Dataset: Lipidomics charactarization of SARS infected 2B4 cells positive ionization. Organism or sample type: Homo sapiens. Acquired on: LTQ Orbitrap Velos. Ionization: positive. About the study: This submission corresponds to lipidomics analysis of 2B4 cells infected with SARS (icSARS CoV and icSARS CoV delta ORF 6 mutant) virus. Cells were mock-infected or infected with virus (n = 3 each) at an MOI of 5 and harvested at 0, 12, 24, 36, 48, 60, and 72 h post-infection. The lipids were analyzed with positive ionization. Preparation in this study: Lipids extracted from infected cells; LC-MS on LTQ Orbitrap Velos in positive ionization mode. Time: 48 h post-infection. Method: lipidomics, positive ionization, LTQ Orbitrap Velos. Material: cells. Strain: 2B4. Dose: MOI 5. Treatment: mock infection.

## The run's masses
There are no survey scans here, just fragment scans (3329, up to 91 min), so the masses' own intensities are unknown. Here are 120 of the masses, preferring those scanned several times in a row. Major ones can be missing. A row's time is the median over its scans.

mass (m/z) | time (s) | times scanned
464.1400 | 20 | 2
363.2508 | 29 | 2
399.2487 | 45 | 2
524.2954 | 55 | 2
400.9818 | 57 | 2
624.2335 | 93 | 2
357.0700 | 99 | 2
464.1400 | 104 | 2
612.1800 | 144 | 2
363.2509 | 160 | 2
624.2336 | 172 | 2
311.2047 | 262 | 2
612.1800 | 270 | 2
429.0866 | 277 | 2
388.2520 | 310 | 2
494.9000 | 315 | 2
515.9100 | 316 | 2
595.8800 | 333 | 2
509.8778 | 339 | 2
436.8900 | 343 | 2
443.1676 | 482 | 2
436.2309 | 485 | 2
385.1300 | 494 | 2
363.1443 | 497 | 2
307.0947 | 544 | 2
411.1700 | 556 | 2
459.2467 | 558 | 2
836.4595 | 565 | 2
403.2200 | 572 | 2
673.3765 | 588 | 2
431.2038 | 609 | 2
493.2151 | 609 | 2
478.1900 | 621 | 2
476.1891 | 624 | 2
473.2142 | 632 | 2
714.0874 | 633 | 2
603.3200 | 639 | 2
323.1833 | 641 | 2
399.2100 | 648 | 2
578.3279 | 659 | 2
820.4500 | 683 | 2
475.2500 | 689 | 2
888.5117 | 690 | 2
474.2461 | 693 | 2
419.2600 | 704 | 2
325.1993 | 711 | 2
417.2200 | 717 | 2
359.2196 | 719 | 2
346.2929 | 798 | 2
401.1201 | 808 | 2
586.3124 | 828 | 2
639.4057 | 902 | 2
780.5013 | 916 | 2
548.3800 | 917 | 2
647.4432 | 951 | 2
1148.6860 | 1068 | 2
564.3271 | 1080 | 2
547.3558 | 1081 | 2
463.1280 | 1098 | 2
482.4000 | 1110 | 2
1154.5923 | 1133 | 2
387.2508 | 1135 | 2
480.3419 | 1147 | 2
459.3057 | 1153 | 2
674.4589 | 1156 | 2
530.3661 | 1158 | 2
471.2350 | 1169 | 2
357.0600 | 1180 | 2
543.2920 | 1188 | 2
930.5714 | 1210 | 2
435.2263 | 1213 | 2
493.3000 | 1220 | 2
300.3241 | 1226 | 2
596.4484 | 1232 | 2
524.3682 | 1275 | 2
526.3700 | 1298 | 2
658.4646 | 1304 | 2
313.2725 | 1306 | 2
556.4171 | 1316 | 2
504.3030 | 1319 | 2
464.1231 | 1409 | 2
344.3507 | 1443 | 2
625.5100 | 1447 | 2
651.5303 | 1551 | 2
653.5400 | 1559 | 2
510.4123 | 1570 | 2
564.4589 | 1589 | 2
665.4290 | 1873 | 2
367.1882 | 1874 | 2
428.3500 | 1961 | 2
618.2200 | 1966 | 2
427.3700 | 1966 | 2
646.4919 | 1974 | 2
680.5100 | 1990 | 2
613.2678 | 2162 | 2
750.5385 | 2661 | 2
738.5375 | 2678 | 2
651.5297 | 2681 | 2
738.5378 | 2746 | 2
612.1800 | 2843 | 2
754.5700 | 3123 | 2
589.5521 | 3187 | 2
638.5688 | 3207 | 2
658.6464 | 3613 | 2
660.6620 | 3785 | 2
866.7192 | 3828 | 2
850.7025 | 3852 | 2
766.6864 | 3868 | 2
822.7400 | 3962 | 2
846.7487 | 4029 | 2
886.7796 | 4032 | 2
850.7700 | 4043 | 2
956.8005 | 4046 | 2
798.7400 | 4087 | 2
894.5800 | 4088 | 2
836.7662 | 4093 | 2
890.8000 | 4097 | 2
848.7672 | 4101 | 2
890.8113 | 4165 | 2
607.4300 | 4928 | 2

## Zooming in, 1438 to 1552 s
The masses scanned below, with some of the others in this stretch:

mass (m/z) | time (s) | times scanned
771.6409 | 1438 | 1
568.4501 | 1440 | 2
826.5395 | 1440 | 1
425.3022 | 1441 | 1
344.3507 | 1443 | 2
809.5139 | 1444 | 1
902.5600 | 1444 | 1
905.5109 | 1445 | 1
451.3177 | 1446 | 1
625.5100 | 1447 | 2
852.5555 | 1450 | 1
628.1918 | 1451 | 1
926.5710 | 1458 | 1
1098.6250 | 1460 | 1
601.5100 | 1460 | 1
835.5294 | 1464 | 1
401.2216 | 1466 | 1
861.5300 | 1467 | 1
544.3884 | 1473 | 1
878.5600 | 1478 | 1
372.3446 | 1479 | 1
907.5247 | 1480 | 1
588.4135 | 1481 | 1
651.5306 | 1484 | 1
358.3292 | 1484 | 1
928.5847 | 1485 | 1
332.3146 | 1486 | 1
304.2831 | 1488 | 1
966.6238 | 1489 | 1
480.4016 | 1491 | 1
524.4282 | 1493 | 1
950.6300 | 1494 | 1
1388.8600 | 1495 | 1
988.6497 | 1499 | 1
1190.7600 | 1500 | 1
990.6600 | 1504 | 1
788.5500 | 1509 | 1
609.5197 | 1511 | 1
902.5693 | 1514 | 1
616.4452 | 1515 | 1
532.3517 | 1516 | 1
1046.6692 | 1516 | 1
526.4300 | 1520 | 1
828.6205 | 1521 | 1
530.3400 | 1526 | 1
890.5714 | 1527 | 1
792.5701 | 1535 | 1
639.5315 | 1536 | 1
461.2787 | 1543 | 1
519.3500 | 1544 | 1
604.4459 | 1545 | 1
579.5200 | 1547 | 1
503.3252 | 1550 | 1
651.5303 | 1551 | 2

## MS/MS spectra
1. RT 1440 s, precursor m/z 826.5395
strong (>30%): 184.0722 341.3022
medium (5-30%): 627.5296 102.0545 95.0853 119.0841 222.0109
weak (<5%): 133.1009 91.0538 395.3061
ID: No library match. Formula: undetermined. Fragments with one fitting formula: 102.0545 C4H8NO2+, 95.0853 C7H11+.

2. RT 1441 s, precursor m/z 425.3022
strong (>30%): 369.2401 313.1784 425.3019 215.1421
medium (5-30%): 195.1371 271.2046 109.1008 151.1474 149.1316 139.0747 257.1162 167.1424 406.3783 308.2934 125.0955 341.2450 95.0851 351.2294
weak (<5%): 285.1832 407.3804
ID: Ion C28H41O3+, likely [M+H]+ of C28H40O3; structure open. Confidence 0.81.
Peaks:
  95.0851 = C7H11+
  109.1008 = C8H13+
  125.0955 = C8H13O+
  139.0747 = C8H11O2+
  149.1316 = C11H17+
  151.1474 = C11H19+
  167.1424 = C11H19O+
  195.1371 = C12H19O2+
  215.1421 = C15H19O+
  257.1162 = C16H17O3+
  271.2046 = C19H27O+
  285.1832 = C19H25O2+
  313.1784 = C20H25O3+
  341.2450 = C23H33O2+ (loss of C5H8O)
  351.2294 = C24H31O2+ (loss of C4H10O)
  369.2401 = C24H33O3+ (loss of C4H8)
  425.3019 = C28H41O3+ precursor

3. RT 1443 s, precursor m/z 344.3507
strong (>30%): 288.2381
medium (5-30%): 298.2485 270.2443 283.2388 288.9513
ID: Tentative composition C21H46NO2+. A better scan would help confirm this. Much of the strong signal is not assigned to this ion.

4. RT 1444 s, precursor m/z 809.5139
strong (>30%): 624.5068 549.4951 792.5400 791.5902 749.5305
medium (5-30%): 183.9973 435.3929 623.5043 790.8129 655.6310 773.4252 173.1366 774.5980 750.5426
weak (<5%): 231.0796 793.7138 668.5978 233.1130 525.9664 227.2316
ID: Tentatively the lipid PI 32:1 (C41H77O13P, [M+H]+). A better scan would help confirm this. Confidence 0.69.
Peaks:
  231.0796 = C17H11O+
  435.3929 = C25H56O3P+
  623.5043 = C34H71O9+

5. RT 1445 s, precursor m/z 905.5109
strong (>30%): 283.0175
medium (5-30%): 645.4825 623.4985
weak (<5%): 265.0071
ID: Lipid PI 38:6 (C47H79O13P, [M+Na]+); chains and positions are not fixed. Confidence 0.98.
Peaks:
  265.0071 = C6H11NaO8P+
  283.0175 = C6H13NaO9P+

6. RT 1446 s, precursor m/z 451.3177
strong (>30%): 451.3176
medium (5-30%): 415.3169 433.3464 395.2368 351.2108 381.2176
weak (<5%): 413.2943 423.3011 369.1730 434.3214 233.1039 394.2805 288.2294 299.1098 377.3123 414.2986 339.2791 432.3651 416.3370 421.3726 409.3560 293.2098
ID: Tentative composition C30H43O3+.

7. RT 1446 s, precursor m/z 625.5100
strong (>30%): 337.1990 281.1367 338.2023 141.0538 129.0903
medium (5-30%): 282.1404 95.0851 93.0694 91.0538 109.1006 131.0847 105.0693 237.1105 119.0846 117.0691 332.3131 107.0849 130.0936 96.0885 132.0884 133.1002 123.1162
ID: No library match. Ranked ion formulas (unconfirmed): C36H69N2O6+ 0.23. Fragments with one fitting formula: 141.0538 C7H9O3+, 133.1002 C10H13+, 131.0847 C10H11+, 129.0903 C7H13O2+, 123.1162 C9H15+, 119.0846 C9H11+, 117.0691 C9H9+, 109.1006 C8H13+, 107.0849 C8H11+, 105.0693 C8H9+, 95.0851 C7H11+, 93.0694 C7H9+, 91.0538 C7H7+.

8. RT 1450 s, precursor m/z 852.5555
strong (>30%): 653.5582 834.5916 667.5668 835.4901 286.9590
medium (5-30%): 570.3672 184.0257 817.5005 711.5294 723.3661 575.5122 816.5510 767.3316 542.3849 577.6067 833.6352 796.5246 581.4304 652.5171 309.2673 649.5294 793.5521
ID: Tentative composition C43H83NO13P+. This ion alone may not settle the call.

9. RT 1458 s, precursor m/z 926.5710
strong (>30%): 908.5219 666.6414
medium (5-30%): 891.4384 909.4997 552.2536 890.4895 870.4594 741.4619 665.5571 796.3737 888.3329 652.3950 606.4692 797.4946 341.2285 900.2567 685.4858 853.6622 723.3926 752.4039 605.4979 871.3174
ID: Tentative composition C49H85NO13P+. A better scan would help confirm this. Much of the strong signal is not assigned to this ion.

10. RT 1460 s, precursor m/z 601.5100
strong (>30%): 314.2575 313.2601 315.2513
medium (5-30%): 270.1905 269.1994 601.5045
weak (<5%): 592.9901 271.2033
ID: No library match. Ranked ion formulas (unconfirmed): C34H69N2O6+ 0.13.

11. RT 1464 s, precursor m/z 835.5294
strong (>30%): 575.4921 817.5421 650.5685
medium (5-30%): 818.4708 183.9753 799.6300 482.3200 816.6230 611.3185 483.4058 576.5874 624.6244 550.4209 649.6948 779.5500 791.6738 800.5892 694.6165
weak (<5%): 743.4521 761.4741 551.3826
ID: Ion C43H80O13P+, likely [M+H]+ of C43H79O13P; structure open.

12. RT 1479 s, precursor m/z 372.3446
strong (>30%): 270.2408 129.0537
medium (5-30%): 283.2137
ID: Tentative composition C22H46NO3+. A better scan would help confirm this. Confidence 0.90.
Peaks:
  129.0537 = C6H9O3+
  270.2408 = C16H32NO2+

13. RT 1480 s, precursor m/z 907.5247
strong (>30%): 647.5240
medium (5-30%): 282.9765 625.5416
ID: Ion C47H81NaO13P+, likely [M+Na]+ of C47H81O13P; structure open. A better scan would help confirm this. Confidence 0.76.

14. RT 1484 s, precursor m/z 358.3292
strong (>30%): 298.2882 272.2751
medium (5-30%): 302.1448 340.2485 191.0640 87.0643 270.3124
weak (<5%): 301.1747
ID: Ion formula C21H44NO3+; adduct and structure open. A better scan would help confirm this.

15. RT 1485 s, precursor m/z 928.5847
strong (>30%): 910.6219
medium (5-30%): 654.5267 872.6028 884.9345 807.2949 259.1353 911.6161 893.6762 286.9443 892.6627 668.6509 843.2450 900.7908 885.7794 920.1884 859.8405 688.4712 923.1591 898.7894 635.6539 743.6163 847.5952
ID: Tentative composition C49H87NO13P+. Much of the strong signal is not assigned to this ion.

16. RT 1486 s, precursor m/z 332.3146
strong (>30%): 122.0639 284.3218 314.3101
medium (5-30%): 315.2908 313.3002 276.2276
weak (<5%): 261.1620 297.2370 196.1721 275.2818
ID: Tentative composition C19H42NO3+. A better scan would help confirm this.

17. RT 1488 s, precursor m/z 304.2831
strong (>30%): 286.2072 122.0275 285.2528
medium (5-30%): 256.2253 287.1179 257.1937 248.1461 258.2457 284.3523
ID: Tentative composition C17H38NO3+. Much of the strong signal is not assigned to this ion.

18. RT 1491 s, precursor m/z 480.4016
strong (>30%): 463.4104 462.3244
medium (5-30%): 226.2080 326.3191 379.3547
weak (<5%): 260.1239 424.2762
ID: Tentative composition C29H54NO4+. A better scan would help confirm this.

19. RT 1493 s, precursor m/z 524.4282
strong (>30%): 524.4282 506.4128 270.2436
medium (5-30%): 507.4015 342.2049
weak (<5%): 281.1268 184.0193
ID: Tentative composition C31H58NO5+. A better scan would help confirm this.

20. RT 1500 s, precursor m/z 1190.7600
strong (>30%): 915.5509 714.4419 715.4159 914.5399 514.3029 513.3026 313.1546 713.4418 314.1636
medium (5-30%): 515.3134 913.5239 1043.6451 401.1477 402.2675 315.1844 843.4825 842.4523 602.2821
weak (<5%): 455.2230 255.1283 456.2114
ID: Tentative composition C63H106N5O16+. What was isolated is the M+2 isotope of that ion. Confidence 0.61.

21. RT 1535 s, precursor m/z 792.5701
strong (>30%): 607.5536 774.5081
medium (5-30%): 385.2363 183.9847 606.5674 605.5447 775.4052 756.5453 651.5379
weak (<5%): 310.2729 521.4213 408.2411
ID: Ion formula C42H83NO10P+; adduct and structure open. Confidence 1.00.
Peaks:
  310.2729 = C19H36NO2+
  385.2363 = C24H33O4+
  605.5447 = C39H73O4+

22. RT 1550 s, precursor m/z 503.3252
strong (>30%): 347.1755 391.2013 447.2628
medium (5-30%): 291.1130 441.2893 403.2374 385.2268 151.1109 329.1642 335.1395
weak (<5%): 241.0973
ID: Ion C30H48O4P+, likely [M+H]+ of C30H47O4P; structure open. Confidence 0.96.
Peaks:
  151.1109 = C10H15O+
  241.0973 = C12H18O3P+
  291.1130 = C16H20O3P+
  335.1395 = C18H24O4P+
  347.1755 = C20H28O3P+
  391.2013 = C22H32O4P+
  403.2374 = C24H36O3P+
  447.2628 = C26H40O4P+ (loss of C4H8)
Ranked candidates for C30H47O4P [M+H]+:
  bis(2,4-ditert-butylphenyl) 2-hydroxyethyl phosphite, CC(C)(C)c1ccc(OP(OCCO)Oc2ccc(C(C)(C)C)cc2C(C)(C)C)c(C(C)(C)C)c1 0.42
  other 0.58

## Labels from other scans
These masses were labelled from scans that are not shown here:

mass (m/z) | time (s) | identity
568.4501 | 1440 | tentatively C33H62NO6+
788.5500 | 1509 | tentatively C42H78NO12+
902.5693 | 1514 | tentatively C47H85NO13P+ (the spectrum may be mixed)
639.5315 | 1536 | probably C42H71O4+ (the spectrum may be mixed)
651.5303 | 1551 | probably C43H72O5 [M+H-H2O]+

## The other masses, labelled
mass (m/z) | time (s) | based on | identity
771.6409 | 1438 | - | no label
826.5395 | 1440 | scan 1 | no label
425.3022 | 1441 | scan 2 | probably C28H40O3 [M+H]+
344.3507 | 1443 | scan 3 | tentatively C21H46NO2+ (the spectrum may be mixed)
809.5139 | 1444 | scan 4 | tentatively PI 32:1, C41H77O13P [M+H]+
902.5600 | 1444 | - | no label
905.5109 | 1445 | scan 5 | PI 38:6, C47H79O13P [M+Na]+
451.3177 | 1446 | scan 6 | tentatively C30H43O3+
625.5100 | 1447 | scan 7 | no label
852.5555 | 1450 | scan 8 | tentatively C43H83NO13P+
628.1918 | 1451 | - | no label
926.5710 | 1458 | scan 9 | tentatively C49H85NO13P+ (the spectrum may be mixed)
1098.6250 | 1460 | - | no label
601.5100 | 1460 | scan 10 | no label
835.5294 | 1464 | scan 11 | probably C43H79O13P [M+H]+
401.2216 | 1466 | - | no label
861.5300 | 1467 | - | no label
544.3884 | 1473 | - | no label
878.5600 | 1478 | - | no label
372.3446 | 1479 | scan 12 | tentatively C22H46NO3+
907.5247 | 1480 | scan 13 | probably C47H81O13P [M+Na]+
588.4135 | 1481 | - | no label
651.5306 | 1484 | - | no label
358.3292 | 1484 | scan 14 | probably C21H44NO3+
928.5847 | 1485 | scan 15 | tentatively C49H87NO13P+ (the spectrum may be mixed)
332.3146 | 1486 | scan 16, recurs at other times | tentatively C19H42NO3+ (perhaps background, or a peak's tail)
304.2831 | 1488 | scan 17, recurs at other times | tentatively C17H38NO3+ (the spectrum may be mixed) (perhaps background, or a peak's tail)
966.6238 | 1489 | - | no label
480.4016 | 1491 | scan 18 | tentatively C29H54NO4+
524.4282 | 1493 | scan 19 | tentatively C31H58NO5+
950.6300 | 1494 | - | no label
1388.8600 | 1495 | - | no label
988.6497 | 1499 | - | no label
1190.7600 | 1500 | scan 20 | perhaps an isotope peak of C63H106N5O16+
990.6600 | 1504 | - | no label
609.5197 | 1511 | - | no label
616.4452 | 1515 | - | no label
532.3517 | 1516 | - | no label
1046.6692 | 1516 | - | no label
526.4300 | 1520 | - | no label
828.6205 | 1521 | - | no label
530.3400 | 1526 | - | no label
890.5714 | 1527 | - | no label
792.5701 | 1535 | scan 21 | C42H83NO10P+
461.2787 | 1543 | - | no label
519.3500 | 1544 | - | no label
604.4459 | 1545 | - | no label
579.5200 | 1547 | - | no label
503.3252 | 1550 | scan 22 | probably C30H47O4P [M+H]+